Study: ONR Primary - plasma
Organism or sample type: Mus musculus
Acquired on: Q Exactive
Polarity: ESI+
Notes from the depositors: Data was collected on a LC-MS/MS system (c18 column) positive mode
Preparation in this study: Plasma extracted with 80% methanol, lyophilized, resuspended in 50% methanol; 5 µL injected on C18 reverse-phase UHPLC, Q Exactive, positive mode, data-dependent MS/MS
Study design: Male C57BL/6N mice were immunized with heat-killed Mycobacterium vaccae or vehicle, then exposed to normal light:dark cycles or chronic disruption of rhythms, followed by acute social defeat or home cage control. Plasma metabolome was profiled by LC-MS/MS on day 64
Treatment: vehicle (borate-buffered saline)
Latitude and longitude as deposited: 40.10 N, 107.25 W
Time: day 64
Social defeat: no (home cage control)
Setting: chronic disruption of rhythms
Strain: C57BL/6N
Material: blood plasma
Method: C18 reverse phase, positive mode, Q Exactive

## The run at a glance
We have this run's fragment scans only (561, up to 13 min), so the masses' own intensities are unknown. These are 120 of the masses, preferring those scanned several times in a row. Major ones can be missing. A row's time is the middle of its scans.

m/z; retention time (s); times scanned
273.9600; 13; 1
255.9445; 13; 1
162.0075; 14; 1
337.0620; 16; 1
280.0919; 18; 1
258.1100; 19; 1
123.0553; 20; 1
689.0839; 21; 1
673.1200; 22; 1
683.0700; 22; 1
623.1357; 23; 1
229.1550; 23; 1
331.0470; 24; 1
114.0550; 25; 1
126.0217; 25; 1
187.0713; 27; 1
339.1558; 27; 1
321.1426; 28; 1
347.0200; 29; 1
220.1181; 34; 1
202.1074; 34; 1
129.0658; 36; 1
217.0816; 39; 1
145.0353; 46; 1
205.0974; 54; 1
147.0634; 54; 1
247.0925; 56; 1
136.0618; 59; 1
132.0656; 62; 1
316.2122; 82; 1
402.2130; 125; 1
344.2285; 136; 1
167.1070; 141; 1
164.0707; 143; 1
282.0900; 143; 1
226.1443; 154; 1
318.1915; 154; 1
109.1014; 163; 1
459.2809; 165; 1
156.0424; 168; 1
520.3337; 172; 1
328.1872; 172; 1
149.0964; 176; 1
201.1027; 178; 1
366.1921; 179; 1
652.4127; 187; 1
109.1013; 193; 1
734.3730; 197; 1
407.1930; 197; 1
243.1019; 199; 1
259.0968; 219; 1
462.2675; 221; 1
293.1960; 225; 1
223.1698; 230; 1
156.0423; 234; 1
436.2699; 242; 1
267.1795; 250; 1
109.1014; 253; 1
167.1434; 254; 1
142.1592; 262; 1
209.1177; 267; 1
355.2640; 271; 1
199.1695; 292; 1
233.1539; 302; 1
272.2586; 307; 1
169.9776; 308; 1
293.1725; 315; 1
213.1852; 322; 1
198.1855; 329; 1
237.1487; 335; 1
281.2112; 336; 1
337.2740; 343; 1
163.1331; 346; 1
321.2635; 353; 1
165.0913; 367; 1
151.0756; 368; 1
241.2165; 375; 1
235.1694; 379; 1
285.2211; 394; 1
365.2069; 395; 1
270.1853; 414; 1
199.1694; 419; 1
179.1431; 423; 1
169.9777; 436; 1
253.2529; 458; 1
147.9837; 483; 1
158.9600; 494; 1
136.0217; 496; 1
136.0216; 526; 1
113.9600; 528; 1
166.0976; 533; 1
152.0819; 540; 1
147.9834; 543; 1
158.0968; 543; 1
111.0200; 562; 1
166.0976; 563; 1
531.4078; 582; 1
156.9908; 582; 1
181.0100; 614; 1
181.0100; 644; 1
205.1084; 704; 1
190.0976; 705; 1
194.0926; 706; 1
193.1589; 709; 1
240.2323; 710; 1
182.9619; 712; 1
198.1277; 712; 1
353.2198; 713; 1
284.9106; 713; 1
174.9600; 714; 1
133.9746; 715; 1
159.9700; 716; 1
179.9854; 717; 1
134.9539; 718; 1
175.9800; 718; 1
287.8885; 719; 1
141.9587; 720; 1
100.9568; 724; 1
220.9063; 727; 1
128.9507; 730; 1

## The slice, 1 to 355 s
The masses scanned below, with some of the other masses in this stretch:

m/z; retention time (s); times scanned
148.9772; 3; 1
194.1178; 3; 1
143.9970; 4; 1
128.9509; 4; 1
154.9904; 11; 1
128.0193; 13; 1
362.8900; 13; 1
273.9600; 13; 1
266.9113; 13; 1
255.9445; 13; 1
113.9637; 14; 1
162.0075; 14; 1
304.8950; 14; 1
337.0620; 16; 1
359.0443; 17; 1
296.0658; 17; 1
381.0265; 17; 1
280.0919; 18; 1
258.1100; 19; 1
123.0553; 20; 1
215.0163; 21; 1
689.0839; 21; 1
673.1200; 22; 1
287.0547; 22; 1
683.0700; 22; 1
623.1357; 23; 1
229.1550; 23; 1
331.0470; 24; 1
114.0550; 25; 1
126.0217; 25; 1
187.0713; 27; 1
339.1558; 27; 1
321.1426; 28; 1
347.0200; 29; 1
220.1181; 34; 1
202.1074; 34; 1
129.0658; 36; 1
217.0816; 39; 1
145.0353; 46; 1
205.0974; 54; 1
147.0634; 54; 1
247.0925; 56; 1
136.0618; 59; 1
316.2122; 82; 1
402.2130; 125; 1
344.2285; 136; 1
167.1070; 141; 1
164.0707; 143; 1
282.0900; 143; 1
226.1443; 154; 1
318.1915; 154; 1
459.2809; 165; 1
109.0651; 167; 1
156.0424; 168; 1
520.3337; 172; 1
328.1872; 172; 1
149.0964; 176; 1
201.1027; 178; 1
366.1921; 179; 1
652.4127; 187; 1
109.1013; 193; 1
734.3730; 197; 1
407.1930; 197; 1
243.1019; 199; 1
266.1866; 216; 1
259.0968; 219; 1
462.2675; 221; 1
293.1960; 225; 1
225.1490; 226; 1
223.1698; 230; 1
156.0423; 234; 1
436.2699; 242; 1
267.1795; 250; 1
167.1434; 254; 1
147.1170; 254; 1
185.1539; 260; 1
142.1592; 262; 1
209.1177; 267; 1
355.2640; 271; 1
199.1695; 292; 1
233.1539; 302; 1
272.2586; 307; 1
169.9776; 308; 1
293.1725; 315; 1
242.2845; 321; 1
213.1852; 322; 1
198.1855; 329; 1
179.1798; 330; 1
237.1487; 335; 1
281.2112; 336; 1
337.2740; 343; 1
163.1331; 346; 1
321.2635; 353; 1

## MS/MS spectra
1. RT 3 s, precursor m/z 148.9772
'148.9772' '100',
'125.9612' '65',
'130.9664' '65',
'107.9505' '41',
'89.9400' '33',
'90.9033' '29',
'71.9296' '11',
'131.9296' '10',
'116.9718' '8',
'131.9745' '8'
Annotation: Reads as inorganic or metal-containing ion.

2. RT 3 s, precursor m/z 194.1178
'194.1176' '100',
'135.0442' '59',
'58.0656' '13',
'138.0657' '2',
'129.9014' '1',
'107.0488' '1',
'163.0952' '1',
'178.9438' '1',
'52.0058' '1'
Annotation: Losses from the precursor: C3H9N to 135.0442. Assigned product ions: 135.0442 C8H7O2+, 58.0656 C3H8N+. [M]+ of C11H16NO2; best candidate, uncertain: (4-carboxyphenyl)methyl-trimethylazanium, C[N+](C)(C)Cc1ccc(C(=O)O)cc1.
Structure candidates for C11H16NO2 [M]+, most likely first:
  (4-carboxyphenyl)methyl-trimethylazanium, C[N+](C)(C)Cc1ccc(C(=O)O)cc1 0.58
  (3-carboxyphenyl)methyl-trimethylazanium, C[N+](C)(C)Cc1cccc(C(=O)O)c1 0.06
  other 0.36

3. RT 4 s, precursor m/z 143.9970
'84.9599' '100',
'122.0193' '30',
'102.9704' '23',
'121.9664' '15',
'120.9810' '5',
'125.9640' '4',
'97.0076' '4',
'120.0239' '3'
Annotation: Reads as inorganic or metal-containing ion. This scan alone may not settle the call.

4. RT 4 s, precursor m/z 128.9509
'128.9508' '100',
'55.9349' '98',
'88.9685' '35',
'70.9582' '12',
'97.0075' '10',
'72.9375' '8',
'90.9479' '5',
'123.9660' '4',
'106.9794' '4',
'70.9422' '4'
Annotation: Reads as inorganic or metal-containing ion.

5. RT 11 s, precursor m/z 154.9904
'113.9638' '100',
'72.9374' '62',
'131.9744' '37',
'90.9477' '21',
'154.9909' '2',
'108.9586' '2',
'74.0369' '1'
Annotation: Reads as inorganic or metal-containing ion.

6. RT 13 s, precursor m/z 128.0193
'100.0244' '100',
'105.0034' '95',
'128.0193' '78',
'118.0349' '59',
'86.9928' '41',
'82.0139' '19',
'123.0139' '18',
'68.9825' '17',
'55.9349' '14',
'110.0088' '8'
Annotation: Probably not a sample metabolite as such: magnesium adduct ion, MgC3H6NO3+.

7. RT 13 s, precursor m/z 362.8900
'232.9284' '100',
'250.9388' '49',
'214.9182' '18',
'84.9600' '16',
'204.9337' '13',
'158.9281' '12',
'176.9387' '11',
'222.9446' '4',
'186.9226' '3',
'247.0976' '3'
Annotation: Reads as inorganic or metal-containing ion.

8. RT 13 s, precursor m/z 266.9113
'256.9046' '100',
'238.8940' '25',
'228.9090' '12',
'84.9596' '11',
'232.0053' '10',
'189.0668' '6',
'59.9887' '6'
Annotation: Reads as inorganic or metal-containing ion.

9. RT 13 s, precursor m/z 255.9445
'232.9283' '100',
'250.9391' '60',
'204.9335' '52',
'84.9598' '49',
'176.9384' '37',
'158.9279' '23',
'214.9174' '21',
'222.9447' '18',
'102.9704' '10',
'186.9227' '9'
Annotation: Reads as inorganic or metal-containing ion.

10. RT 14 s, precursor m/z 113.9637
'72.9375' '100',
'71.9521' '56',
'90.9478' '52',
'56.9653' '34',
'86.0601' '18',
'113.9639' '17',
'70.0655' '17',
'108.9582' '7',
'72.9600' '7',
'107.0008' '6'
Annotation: Probably not a sample metabolite as such: iron adduct ion, FeC2H4NO+.

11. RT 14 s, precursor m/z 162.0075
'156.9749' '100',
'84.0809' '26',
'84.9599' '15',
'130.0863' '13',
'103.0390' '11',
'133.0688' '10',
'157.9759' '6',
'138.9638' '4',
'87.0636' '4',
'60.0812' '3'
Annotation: Reads as inorganic or metal-containing ion.

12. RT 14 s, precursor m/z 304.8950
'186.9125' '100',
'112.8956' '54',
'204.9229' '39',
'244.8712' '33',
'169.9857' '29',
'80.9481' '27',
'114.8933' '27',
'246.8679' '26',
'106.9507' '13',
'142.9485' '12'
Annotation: Reads as inorganic or metal-containing ion.

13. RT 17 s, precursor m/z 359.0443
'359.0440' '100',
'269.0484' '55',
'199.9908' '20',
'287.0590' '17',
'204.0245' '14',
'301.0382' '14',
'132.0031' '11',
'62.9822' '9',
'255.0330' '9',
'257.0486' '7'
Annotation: Formula candidates: C15H11N4O5S+ 0.40.

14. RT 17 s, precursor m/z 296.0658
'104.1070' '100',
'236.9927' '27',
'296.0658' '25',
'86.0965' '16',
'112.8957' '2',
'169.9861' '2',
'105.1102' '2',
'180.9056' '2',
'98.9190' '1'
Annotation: Losses from the precursor: C3H9N to 236.9927. Fragment formulas: 236.9927 C5H11KO6P+, 104.1070 C5H14NO+. Likely Glycero-3-phosphocholine, C[N+](C)(C)CCOP(=O)([O-])OCC(O)CO (C8H20NO6P, [M+K]+).
Structure candidates for C8H20NO6P [M+K]+, most likely first:
  Glycero-3-phosphocholine, C[N+](C)(C)CCOP(=O)([O-])OCC(O)CO 0.78
  other 0.22

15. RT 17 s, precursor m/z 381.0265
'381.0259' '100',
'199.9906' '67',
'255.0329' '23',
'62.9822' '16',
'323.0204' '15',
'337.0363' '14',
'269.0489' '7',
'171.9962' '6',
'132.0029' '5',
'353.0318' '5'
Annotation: Losses from the precursor: CO2 to 337.0363. Fragment formulas: 323.0204 C12H8ClF4N2O2+, 255.0329 C11H9ClFN2O2+. Tentative composition C14H10ClF4N2O4+.
Structure candidates for C14H9ClF4N2O4 [M+H]+, most likely first:
  flufenpyr, Cc1c(C(F)(F)F)cnn(-c2cc(OCC(=O)O)c(Cl)cc2F)c1=O 0.23
  other 0.77

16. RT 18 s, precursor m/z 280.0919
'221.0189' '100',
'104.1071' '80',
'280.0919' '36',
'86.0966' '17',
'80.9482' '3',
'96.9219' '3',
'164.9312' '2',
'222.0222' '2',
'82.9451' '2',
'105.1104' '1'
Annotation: Appears at about the same time as scan 14, and together they fit one molecule, C8H20NO6P, as [M+K]+ there and [M+Na]+ here. Peaks explained: 221.0189 C5H11NaO6P+, 104.1071 C5H14NO+. [M+Na]+ of C8H20NO6P: Glycero-3-phosphocholine, C[N+](C)(C)CCOP(=O)([O-])OCC(O)CO. Class: Glycerophospholipids.
Structure candidates for C8H20NO6P [M+Na]+, most likely first:
  Glycero-3-phosphocholine, C[N+](C)(C)CCOP(=O)([O-])OCC(O)CO 0.98
  other 0.02

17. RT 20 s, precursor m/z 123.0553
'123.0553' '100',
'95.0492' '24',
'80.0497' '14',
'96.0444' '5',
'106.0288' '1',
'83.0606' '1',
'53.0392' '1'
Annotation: Losses from the precursor: HCN to 96.0444, HNCO to 80.0497. Fragments: 106.0288 C6H4NO+, 96.0444 C5H6NO+, 80.0497 C5H6N+. The ion is C6H7N2O+.

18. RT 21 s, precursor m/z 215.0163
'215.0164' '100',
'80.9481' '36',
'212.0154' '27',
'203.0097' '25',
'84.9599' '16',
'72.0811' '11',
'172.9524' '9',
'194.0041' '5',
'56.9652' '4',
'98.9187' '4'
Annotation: Tentative composition C6H8NaO7+. The call may need more than this one scan. Some main peaks are unassigned, so the spectrum may be mixed.

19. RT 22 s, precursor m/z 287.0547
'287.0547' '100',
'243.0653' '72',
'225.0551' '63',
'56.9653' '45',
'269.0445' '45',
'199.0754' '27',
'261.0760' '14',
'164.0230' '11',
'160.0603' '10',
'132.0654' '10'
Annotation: Losses from the precursor: H2O to 269.0445, CO2 to 243.0653. By mass alone: 132.0654 C5H10NO3+.

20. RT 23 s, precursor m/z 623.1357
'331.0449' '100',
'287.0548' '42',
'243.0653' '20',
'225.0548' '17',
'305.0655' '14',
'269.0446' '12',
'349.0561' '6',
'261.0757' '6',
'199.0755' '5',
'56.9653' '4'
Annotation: Formula candidates: C26H27N2O16+ 0.36.

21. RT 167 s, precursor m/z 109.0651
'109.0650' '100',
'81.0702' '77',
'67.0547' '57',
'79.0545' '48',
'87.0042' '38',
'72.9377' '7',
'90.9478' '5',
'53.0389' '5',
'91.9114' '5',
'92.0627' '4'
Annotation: Assigned ions: 81.0702 C6H9+, 79.0545 C6H7+, 67.0547 C5H7+, 53.0389 C4H5+. The ion is C7H9O+.

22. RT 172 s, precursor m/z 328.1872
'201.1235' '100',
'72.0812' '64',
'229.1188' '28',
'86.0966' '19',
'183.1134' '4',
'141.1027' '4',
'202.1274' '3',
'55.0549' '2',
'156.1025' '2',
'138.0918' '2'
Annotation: Fragment formulas: 201.1235 C9H17N2O3+, 72.0812 C4H10N+. The ion is C15H26N3O5+.

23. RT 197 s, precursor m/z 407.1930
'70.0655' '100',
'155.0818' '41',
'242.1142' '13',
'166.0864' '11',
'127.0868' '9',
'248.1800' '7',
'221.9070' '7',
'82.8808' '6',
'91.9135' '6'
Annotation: Peaks explained: 242.1142 C10H16N3O4+, 166.0864 C9H12NO2+, 155.0818 C7H11N2O2+, 127.0868 C6H11N2O+, 70.0655 C4H8N+. Ion C19H27N4O6+, likely [M+H]+ of C19H26N4O6; structure open. Class: Polypeptides.
Structure candidates for C19H26N4O6 [M+H]+, most likely first:
  O=C(CNC(=O)C1CCCN1)NC(CO)C(=O)NC(Cc1ccccc1)C(=O)O (in silico) 0.19
  other 0.81

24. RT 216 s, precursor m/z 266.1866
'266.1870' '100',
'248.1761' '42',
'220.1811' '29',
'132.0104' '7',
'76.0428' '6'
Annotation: The ion is C14H24N3O2+.
Structure candidates for C14H23N3O2 [M+H]+, most likely first:
  CCCn1cnc2c1CCC(CCCN)(C(=O)O)C2 0.33
  other 0.67

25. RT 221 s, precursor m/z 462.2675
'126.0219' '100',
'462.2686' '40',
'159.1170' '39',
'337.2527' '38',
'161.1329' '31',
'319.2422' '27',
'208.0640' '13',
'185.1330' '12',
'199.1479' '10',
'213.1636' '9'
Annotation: Assigned product ions: 337.2527 C24H33O+, 159.1170 C12H15+, 126.0219 C2H8NO3S+. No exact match. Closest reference: taurohyocholic acid, CC(CCC(=O)NCCS(=O)(=O)O)C1CCC2C3C(O)C(O)C4CC(O)CCC4(C)C3CCC12C ([M+H-2H2O]+ 480.2778), shifted by -18.0106 (-H2O). Ion formula C26H40NO4S+. The formula is firmer than the structure.

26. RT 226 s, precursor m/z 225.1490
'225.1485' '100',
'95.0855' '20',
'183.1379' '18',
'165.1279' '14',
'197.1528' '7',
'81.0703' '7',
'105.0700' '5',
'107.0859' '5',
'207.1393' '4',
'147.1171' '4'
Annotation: The ion is C13H21O3+.

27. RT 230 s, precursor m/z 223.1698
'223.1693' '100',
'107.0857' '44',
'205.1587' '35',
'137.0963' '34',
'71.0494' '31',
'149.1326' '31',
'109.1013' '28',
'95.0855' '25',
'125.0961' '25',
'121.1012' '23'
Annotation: Fragment formulas: 205.1587 C14H21O+, 137.0963 C9H13O+, 107.0857 C8H11+, 71.0494 C4H7O+. The ion is C14H23O2+.

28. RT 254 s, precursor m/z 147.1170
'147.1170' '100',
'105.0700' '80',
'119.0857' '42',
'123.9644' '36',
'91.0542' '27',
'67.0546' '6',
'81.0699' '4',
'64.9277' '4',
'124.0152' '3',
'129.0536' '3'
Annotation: Peaks explained: 119.0857 C9H11+, 105.0700 C8H9+. The ion is C11H15+.

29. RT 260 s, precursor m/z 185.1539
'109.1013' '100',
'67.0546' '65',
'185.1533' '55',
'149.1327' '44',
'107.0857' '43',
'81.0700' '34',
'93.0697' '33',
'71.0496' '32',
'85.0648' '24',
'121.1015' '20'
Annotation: Assigned ions: 109.1013 C8H13+, 67.0546 C5H7+. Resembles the [M+H-H2O]+ spectrum of 3-hydroxy-4-decenoic acid (CCCCCC=CC(O)CC(=O)O, m/z 169.1223); the precursor differs by +CH4. That gives C11H21O2+. The formula is firmer than the structure.

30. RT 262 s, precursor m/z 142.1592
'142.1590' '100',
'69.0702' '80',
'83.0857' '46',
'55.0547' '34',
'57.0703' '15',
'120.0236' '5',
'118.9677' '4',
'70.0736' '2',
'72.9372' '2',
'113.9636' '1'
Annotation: Peaks explained: 83.0857 C6H11+, 69.0702 C5H9+. The ion is C9H20N+.

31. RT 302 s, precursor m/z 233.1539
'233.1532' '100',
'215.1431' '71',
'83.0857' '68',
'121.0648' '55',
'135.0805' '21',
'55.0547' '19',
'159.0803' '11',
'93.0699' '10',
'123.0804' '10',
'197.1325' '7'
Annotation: The ion is C15H21O2+.

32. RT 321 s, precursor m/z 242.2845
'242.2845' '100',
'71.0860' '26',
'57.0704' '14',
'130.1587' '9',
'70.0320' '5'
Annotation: Fragments: 130.1587 C8H20N+, 71.0860 C5H11+, 57.0704 C4H9+. The ion is C16H36N+. Class: Organonitrogen compounds.

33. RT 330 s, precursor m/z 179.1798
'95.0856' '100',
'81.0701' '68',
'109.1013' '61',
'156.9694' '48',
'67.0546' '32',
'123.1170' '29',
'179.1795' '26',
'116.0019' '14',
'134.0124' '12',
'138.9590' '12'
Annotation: Assigned product ions: 95.0856 C7H11+, 81.0701 C6H9+. The ion is C13H23+.

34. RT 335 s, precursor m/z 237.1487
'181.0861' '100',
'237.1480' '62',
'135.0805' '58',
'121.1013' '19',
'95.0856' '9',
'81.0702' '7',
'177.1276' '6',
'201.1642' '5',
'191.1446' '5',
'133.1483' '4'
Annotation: The ion is C14H21O3+.

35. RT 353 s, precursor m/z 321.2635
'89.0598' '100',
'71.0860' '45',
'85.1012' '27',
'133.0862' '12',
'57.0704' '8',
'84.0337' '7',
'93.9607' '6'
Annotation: Peaks explained: 85.1012 C6H13+, 71.0860 C5H11+, 57.0704 C4H9+. Ion C17H37O5+, likely [M+H]+ of C17H36O5; structure open. Class: Organooxygen compounds.

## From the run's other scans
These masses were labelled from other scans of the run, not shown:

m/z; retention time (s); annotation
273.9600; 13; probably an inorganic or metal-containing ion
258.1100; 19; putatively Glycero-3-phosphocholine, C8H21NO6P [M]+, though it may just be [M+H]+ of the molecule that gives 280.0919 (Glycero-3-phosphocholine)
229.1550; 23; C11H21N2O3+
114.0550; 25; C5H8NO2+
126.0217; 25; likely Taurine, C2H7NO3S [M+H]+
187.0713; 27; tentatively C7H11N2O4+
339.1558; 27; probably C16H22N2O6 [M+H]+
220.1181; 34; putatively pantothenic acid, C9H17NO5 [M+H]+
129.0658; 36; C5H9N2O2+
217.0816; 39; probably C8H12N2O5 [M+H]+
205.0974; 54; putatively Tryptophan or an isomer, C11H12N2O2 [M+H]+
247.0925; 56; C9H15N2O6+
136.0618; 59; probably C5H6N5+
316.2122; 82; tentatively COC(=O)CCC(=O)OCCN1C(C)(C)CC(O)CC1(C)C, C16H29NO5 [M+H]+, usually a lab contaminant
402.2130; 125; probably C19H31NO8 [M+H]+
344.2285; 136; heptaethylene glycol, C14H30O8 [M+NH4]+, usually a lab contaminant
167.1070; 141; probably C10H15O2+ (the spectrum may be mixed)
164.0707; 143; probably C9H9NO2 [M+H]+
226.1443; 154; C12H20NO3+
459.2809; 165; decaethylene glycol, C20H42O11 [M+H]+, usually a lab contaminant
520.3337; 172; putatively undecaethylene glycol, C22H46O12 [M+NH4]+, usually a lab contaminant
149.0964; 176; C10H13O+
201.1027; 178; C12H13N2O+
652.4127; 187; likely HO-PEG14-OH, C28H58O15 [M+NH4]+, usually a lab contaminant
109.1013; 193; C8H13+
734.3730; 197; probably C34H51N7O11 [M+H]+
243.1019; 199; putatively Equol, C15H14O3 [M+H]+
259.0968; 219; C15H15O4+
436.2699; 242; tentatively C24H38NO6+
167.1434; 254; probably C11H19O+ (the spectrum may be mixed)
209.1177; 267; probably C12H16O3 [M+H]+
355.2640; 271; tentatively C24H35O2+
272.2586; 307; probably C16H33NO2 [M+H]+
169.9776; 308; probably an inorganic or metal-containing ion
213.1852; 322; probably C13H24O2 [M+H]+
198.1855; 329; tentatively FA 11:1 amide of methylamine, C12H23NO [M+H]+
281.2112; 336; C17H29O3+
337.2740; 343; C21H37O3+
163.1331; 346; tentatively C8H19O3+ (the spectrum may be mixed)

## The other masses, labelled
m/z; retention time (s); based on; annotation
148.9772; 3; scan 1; probably an inorganic or metal-containing ion
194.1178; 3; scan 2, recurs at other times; tentatively (4-carboxyphenyl)methyl-trimethylazanium, C11H16NO2 [M]+, usually a lab contaminant (perhaps background, or a peak's tail)
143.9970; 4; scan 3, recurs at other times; probably an inorganic or metal-containing ion (perhaps background, or a peak's tail)
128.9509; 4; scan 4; probably an inorganic or metal-containing ion
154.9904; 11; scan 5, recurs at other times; probably an inorganic or metal-containing ion (perhaps background, or a peak's tail)
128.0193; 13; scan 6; probably a magnesium adduct ion
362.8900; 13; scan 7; probably an inorganic or metal-containing ion
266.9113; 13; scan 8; probably an inorganic or metal-containing ion
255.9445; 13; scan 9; probably an inorganic or metal-containing ion
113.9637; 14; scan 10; probably an iron adduct ion
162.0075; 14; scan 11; probably an inorganic or metal-containing ion
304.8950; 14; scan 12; probably an inorganic or metal-containing ion
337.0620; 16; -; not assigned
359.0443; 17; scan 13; not assigned
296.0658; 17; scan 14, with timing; probably [M+K]+ of the molecule that gives 280.0919 (Glycero-3-phosphocholine)
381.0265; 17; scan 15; tentatively C14H10ClF4N2O4+
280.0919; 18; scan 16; Glycero-3-phosphocholine, C8H20NO6P [M+Na]+
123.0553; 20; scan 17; probably C6H7N2O+
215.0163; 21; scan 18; tentatively C6H8NaO7+ (the spectrum may be mixed)
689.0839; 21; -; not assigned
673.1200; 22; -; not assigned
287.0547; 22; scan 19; not assigned
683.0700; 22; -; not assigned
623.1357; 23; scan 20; not assigned
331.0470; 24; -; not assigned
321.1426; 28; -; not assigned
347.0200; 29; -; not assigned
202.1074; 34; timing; probably [M+H-H2O]+ of the molecule that gives 220.1181 (putatively pantothenic acid)
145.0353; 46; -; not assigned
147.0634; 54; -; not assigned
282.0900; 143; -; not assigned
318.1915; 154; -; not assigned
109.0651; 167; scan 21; C7H9O+
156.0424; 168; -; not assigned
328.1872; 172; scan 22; C15H26N3O5+
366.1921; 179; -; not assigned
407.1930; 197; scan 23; probably C19H26N4O6 [M+H]+
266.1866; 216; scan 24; C14H24N3O2+
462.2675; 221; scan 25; C26H40NO4S+
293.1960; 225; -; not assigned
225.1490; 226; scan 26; C13H21O3+
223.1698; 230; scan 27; C14H23O2+
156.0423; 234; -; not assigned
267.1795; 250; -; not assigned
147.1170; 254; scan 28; C11H15+
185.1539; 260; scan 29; C11H21O2+
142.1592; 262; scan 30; C9H20N+
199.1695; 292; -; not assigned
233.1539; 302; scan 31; C15H21O2+
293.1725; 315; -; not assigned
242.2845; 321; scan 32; C16H36N+
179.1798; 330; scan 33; C13H23+
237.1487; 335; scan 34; C14H21O3+
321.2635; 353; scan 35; probably C17H36O5 [M+H]+

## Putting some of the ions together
- At 18 s, 2 masses probably come from one molecule, Glycero-3-phosphocholine (C8H20NO6P): 280.0919 [M+Na]+ and 296.0658 [M+K]+.
- At 34 s, 2 masses probably come from one molecule, putatively pantothenic acid (C9H17NO5): 220.1181 [M+H]+ and 202.1074 [M+H-H2O]+.